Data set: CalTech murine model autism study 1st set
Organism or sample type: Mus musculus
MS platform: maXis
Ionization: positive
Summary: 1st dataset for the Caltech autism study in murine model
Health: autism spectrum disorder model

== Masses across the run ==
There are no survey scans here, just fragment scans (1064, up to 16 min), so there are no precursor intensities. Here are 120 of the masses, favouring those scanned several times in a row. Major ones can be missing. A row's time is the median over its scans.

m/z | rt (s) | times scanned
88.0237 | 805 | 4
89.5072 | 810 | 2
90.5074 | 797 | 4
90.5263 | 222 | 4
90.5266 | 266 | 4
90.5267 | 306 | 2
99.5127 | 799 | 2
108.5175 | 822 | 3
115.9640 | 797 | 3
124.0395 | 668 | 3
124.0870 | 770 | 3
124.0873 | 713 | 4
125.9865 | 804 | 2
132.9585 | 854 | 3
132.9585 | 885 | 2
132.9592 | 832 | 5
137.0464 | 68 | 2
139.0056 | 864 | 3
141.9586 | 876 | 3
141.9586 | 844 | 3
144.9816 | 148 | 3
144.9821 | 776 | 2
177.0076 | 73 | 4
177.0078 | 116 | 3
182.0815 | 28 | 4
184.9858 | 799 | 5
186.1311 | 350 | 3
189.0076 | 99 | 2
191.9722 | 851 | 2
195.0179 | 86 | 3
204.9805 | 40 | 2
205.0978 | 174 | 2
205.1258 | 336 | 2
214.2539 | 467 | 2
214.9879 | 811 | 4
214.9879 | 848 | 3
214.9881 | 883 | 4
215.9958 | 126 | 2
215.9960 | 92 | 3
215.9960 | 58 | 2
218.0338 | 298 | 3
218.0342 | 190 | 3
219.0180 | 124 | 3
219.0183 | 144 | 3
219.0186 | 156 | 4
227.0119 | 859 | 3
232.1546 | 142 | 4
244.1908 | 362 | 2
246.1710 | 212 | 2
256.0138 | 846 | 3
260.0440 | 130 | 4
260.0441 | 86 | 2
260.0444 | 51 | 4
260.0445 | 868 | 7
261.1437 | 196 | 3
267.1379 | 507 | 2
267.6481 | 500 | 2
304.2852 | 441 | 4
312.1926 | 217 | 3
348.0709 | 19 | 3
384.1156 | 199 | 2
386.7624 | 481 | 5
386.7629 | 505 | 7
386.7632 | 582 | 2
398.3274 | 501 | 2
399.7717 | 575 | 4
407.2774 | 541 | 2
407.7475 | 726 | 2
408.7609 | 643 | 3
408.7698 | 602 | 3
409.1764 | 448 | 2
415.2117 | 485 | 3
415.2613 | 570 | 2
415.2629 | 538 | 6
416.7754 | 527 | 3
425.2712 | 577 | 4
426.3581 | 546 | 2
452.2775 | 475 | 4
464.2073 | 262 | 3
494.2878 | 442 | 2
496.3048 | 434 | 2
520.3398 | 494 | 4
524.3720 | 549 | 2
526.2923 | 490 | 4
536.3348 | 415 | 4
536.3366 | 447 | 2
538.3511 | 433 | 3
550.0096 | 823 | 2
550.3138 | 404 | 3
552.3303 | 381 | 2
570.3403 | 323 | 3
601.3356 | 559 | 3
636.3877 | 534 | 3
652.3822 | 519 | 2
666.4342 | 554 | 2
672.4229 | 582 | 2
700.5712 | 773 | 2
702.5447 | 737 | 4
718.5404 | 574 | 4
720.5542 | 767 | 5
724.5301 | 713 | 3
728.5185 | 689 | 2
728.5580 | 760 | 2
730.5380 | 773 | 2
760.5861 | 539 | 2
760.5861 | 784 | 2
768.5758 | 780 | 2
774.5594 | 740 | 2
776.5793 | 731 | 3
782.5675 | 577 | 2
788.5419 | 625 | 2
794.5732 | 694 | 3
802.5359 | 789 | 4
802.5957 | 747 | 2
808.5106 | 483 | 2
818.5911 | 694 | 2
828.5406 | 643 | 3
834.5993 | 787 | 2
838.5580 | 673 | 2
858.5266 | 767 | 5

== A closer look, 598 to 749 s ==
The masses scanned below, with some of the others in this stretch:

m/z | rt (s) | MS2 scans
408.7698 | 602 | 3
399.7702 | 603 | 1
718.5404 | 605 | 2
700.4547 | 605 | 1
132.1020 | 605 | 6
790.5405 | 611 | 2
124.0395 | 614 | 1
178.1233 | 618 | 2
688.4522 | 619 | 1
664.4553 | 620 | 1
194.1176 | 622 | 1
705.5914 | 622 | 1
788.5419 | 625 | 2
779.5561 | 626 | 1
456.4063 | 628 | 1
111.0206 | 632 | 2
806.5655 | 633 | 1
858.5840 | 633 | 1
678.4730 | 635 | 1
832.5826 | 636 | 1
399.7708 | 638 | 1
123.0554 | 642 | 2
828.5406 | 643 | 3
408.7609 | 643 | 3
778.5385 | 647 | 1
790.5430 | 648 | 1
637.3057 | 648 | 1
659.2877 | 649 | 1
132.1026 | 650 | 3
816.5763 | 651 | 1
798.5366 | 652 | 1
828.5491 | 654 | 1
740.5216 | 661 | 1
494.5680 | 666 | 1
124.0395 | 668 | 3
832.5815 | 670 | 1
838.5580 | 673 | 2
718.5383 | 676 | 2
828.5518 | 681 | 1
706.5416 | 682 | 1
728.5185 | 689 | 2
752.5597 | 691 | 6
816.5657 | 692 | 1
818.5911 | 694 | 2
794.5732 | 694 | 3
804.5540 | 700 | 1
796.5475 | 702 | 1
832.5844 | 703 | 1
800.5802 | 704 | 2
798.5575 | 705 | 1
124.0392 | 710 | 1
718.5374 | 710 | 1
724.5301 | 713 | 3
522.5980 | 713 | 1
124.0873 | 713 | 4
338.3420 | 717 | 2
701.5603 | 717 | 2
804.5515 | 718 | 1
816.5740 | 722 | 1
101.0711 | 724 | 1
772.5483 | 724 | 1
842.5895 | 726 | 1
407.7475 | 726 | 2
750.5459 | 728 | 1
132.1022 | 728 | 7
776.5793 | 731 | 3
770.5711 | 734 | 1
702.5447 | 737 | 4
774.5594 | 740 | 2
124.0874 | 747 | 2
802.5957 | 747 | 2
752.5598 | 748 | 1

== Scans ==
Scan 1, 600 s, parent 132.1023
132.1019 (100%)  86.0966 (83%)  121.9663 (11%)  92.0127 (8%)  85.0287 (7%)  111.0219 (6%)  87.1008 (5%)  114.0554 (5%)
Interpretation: Tentatively Leucine, CC(C)CC(N)C(=O)O or a related isomer (C6H13NO2, [M+H]+). This scan alone may not settle the call.
Fragment ions: 86.0966 C5H12N+ | 132.1019 precursor

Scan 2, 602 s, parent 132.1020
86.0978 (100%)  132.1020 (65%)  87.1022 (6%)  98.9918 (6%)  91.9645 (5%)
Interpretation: The ion is C6H14NO2+. This scan alone may not settle the call.

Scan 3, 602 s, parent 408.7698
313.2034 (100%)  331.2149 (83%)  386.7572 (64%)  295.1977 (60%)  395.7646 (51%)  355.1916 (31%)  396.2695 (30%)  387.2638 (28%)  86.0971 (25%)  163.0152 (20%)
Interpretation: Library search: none. No formula scored well.

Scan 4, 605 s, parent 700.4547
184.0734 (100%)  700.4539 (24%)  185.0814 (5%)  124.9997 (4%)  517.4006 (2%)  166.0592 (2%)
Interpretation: Best ion formula, uncertain: C35H68NNaO9P+. This scan alone may not settle the call.
Fragment ions: 185.0814 C9H13O4+ | 700.4539 precursor

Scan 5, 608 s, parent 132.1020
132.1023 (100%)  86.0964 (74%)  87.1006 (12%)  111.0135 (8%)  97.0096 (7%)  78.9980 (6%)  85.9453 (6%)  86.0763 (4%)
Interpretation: Likely formula C6H13NO2 ([M+H]+, ion C6H14NO2+). Class: Carboxylic acids and derivatives. This scan alone may not settle the call.
Candidates for C6H13NO2 [M+H]+, with the chance of each: Leucine, CC(C)CC(N)C(=O)O, p=45% | Isoleucine, CCC(C)C(N)C(=O)O, p=6% | none of these, p=49%
Fragment ions: 86.0964 C5H12N+ | 132.1023 precursor

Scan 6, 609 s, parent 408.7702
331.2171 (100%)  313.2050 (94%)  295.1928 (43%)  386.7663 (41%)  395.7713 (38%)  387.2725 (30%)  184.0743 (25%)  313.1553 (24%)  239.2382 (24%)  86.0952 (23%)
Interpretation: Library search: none. No formula scored well.

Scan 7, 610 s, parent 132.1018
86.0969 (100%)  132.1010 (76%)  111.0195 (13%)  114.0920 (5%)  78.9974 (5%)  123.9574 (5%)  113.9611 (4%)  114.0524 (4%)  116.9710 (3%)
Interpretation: Tentatively Leucine, CC(C)CC(N)C(=O)O or a related isomer (C6H13NO2, [M+H]+). Class: Carboxylic acids and derivatives.
Fragment ions: 86.0969 C5H12N+ | 114.0920 C6H12NO+ | 132.1010 precursor

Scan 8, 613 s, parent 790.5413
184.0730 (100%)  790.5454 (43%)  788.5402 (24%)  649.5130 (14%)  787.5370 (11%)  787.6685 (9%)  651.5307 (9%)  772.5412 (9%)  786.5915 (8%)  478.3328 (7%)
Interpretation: Best ion formula, uncertain: C45H77NO8P+. Class: Glycerophospholipids.
Fragment ions: 184.0730 C5H15NO4P+ | 651.5307 C43H71O4+

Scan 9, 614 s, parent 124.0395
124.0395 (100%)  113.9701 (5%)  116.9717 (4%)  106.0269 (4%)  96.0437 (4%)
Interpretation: Likely formula C6H5NO2 ([M+H]+, ion C6H6NO2+).

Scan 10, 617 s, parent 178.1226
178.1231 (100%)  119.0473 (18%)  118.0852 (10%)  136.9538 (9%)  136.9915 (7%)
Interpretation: The ion is C11H16NO+. This scan alone may not settle the call.

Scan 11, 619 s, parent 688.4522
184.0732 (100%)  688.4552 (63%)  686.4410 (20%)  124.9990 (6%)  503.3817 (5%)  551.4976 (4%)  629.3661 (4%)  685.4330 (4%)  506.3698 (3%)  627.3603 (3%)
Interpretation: Best ion formula, uncertain: C36H67NO9P+.
Fragment ions: 124.9990 C2H6O4P+ | 184.0732 C5H15NO4P+ | 503.3817 C28H56O5P+ | 551.4976 C35H67O4+ | 688.4552 precursor

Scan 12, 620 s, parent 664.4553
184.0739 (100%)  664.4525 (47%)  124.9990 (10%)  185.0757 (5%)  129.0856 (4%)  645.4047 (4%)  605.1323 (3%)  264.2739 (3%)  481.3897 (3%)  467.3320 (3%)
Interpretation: Likely formula C34H66NO9P ([M+H]+, ion C34H67NO9P+). Class: Glycerophospholipids.
Fragment ions: 124.9990 C2H6O4P+ | 664.4525 precursor

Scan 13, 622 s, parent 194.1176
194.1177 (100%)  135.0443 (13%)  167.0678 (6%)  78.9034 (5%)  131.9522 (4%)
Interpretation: The ion is C11H16NO2+.

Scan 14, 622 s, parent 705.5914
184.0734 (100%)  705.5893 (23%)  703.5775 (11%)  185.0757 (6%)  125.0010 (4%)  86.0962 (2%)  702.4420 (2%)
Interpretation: [M+H]+ of SM 34:0;O2, C39H81N2O6P (rule-based lipid annotation).
Fragment ions: 184.0734 C5H15NO4P+ | 705.5893 precursor

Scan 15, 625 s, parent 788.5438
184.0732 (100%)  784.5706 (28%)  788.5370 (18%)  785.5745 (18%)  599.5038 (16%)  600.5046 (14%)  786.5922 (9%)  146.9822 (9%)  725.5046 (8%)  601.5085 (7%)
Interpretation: Tentatively the lipid PC 34:3;O2 (C42H78NO10P, [M+H]+).
Fragment ions: 184.0732 C5H15NO4P+ | 599.5038 C39H67O4+ | 788.5370 precursor

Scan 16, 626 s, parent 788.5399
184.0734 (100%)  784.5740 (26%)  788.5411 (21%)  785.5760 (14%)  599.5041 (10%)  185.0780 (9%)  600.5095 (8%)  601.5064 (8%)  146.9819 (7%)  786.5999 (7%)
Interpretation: Likely formula C42H78NO10P ([M+H]+, ion C42H79NO10P+). Class: Glycerophospholipids.
Fragment ions: 184.0734 C5H15NO4P+ | 599.5041 C39H67O4+ | 600.5095 C35H71NO4P+ | 788.5411 precursor

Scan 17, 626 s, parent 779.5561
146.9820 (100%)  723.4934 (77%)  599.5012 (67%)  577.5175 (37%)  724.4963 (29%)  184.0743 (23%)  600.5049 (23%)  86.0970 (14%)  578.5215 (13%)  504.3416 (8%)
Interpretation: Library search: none. No formula scored well. Precursor loses C4H8 to 723.4934.

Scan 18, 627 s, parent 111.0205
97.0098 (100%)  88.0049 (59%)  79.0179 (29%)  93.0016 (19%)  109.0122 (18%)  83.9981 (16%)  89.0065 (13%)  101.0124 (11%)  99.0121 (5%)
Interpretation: Best ion formula, uncertain: C2H8O3P+. Some main peaks are unassigned, so the spectrum may be mixed.

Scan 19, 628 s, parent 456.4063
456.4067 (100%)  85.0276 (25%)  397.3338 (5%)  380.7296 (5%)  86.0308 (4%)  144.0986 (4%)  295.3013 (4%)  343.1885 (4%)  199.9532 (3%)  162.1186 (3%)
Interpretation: Best ion formula, uncertain: C27H54NO4+.

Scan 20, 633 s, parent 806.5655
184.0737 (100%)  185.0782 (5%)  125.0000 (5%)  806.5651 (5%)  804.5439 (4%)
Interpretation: phosphatidylcholine; PC 38:6; C46H80NO8P; [M+H]+.
Fragment ions: 125.0000 C2H6O4P+ | 806.5651 precursor

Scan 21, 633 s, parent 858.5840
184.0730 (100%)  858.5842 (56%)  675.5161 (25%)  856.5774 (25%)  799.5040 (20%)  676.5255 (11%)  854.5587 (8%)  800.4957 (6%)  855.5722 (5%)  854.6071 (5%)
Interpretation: Best ion formula, uncertain: C48H84NNaO8P+. The selected precursor is its M+2 isotope peak.

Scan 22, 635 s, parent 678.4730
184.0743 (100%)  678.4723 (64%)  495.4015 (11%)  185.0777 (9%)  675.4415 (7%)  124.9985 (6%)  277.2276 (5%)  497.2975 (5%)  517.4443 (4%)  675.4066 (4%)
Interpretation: Likely formula C35H68NO9P ([M+H]+, ion C35H69NO9P+). Class: Glycerophospholipids.
Fragment ions: 124.9985 C2H6O4P+ | 495.4015 C30H55O5+ | 517.4443 C30H61O6+ | 678.4723 precursor

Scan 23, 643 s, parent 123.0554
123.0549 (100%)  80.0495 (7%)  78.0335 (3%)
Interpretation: Likely Nicotinamide, NC(=O)c1cccnc1 or a close isomer (C6H6N2O, [M+H]+). Class: Pyridines and derivatives.
Candidates for C6H6N2O [M+H]+, with the chance of each: Nicotinamide, NC(=O)c1cccnc1, p=47% | none of these, p=53%
Fragment ions: 78.0335 C5H4N+ | 80.0495 C5H6N+ | 123.0549 precursor

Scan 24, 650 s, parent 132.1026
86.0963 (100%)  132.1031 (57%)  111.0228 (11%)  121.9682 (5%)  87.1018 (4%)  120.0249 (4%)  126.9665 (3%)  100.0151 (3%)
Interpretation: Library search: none. Tentative formulas, best first: C6H14NO2+ 0.18. Precursor loses CH2O2 to 86.0963.

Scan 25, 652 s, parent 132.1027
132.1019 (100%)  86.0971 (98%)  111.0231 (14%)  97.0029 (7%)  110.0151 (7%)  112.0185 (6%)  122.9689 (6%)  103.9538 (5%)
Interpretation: Tentatively Leucine, CC(C)CC(N)C(=O)O or a related isomer (C6H13NO2, [M+H]+). This scan alone may not settle the call.
Fragment ions: 86.0971 C5H12N+ | 132.1019 precursor

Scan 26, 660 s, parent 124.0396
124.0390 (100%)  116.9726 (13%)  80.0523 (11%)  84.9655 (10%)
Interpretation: Best ion formula, uncertain: C6H6NO2+.

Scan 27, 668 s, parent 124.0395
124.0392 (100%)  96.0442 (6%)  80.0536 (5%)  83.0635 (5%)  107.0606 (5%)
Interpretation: [M+H]+ of C6H5NO2, probably nicotinic acid, O=C(O)c1cccnc1.

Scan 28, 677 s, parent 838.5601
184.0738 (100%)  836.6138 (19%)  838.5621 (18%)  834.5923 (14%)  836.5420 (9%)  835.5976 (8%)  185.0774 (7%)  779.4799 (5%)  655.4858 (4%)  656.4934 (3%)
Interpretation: Best ion formula, uncertain: C46H81NO10P+.
Fragment ions: 779.4799 C43H72O10P+ | 838.5621 precursor

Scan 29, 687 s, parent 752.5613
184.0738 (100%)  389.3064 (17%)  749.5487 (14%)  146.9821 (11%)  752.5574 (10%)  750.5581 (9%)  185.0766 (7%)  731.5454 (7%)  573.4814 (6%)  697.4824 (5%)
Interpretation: Best ion formula, uncertain: C43H79NO7P+. Class: Glycerophospholipids.

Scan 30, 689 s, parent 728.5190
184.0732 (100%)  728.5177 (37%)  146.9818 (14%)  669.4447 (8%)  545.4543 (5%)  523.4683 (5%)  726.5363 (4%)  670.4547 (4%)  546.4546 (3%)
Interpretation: Best ion formula, uncertain: C38H76NNaO8P+. Class: Glycerophospholipids.
Fragment ions: 146.9818 C2H5NaO4P+ | 669.4447 C35H67NaO8P+ | 728.5177 precursor

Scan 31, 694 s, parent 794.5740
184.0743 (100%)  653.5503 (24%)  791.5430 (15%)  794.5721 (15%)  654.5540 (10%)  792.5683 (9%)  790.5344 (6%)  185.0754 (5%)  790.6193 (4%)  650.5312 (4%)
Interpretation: Best ion formula, uncertain: C45H81NO8P+. This scan alone may not settle the call.
Fragment ions: 653.5503 C43H73O4+

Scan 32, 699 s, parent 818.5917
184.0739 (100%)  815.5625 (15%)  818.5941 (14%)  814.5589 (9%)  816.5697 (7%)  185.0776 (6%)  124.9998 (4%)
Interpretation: Probably PC 36:2;O2, C44H84NO10P, as [M+H]+.
Fragment ions: 124.9998 C2H6O4P+ | 818.5941 precursor

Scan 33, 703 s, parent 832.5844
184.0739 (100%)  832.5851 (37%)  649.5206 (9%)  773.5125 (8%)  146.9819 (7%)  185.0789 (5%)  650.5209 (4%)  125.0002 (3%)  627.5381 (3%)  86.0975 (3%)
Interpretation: Best ion formula, uncertain: C46H84NNaO8P+.
Fragment ions: 146.9819 C2H5NaO4P+ | 649.5206 C43H69O4+ | 832.5851 precursor

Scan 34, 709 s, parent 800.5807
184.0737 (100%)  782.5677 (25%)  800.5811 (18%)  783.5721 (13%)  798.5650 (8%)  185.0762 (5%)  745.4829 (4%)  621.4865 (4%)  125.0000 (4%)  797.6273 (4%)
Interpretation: Probably PC 36:3;O, C44H82NO9P, as [M+H]+.
Fragment ions: 782.5677 C44H81NO8P+ | 783.5721 C44H82NO8P+• | 800.5811 precursor

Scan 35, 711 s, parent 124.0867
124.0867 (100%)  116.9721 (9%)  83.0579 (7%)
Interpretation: Best ion formula, uncertain: C6H10N3+. This scan alone may not settle the call.

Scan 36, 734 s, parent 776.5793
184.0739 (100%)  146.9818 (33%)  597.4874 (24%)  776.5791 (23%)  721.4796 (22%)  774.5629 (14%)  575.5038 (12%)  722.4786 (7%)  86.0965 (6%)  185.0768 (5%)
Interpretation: Best ion formula, uncertain: C42H83NO9P+. Class: Glycerophospholipids.
Fragment ions: 86.0965 C5H12N+ | 776.5791 precursor

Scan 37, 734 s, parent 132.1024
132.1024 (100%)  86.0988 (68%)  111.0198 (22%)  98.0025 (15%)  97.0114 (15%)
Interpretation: The ion is C6H14NO2+.

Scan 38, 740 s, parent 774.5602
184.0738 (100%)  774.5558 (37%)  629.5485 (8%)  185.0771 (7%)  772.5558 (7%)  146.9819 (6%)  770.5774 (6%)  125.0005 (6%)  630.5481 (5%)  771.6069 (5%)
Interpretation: Likely formula C42H80NO9P ([M+H]+, ion C42H81NO9P+). Class: Glycerophospholipids.
Fragment ions: 125.0005 C2H6O4P+ | 629.5485 C41H73O4+ | 774.5558 precursor

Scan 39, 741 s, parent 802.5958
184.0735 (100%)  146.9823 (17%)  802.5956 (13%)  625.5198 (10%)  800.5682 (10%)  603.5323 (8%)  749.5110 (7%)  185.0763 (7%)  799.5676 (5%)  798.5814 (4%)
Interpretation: Probably PC 36:2;O, C44H84NO9P, as [M+H]+.
Fragment ions: 184.0735 C5H15NO4P+ | 603.5323 C39H71O4+ | 625.5198 C41H69O4+ | 802.5956 precursor

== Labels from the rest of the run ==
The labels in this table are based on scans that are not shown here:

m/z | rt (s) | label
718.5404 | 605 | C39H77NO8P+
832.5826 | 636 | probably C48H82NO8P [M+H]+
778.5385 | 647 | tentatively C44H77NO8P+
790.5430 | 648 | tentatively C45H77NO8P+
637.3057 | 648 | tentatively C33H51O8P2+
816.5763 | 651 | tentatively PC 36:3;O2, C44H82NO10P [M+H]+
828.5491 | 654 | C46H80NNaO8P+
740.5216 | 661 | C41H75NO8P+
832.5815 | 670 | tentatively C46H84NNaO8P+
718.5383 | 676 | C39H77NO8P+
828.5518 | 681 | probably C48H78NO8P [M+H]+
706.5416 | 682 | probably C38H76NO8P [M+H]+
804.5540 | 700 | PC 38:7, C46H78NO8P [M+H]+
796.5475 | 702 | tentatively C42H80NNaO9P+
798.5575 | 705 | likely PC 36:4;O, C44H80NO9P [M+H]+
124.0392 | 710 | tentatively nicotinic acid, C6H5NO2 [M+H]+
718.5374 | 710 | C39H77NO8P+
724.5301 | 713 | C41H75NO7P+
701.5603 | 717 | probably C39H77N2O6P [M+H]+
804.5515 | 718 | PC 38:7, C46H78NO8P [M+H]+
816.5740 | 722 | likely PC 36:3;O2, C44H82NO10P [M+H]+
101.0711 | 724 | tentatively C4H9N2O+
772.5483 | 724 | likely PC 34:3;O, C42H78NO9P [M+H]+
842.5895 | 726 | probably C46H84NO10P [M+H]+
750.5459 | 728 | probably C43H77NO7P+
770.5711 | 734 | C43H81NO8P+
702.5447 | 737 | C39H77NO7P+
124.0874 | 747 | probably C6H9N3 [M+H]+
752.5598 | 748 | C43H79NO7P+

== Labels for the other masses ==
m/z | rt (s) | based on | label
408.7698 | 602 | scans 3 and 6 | unknown
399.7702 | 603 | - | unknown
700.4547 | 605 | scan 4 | tentatively C35H68NNaO9P+
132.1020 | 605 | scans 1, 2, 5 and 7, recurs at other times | tentatively Leucine or an isomer, C6H13NO2 [M+H]+ (perhaps background, or a peak's tail)
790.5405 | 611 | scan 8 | tentatively C45H77NO8P+
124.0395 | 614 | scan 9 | probably C6H5NO2 [M+H]+
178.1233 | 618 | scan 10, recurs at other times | probably C11H16NO+ (perhaps background, or a peak's tail)
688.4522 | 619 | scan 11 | tentatively C36H67NO9P+
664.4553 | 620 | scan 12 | probably C34H66NO9P [M+H]+
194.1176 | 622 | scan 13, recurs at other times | probably C11H16NO2+ (perhaps background, or a peak's tail)
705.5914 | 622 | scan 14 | SM 34:0;O2, C39H81N2O6P [M+H]+
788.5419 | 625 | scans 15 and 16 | tentatively PC 34:3;O2, C42H78NO10P [M+H]+
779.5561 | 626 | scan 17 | unknown
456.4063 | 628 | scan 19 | tentatively C27H54NO4+
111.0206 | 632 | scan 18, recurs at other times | tentatively C2H8O3P+ (the spectrum may be mixed) (perhaps background, or a peak's tail)
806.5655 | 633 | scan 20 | PC 38:6, C46H80NO8P [M+H]+
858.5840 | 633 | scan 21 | perhaps an isotope peak of C48H84NNaO8P+
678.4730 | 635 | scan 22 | probably C35H68NO9P [M+H]+
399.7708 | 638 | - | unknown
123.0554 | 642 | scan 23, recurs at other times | likely Nicotinamide or an isomer, C6H6N2O [M+H]+ (perhaps background, or a peak's tail)
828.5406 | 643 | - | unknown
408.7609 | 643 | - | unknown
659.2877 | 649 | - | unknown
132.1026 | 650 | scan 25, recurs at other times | tentatively Leucine or an isomer, C6H13NO2 [M+H]+ (perhaps background, or a peak's tail)
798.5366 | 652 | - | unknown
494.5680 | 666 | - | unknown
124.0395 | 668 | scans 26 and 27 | likely nicotinic acid, C6H5NO2 [M+H]+
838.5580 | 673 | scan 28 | tentatively C46H81NO10P+
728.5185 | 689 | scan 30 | tentatively C38H76NNaO8P+
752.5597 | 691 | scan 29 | tentatively C43H79NO7P+
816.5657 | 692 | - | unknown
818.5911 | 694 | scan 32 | likely PC 36:2;O2, C44H84NO10P [M+H]+
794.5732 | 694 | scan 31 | tentatively C45H81NO8P+
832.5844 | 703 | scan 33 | tentatively C46H84NNaO8P+
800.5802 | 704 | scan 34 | likely PC 36:3;O, C44H82NO9P [M+H]+
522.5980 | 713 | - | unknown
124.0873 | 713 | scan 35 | tentatively C6H10N3+
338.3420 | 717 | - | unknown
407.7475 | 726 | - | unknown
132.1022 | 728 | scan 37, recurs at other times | probably C6H14NO2+ (perhaps background, or a peak's tail)
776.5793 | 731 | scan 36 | tentatively C42H83NO9P+
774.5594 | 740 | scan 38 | probably C42H80NO9P [M+H]+
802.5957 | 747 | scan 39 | likely PC 36:2;O, C44H84NO9P [M+H]+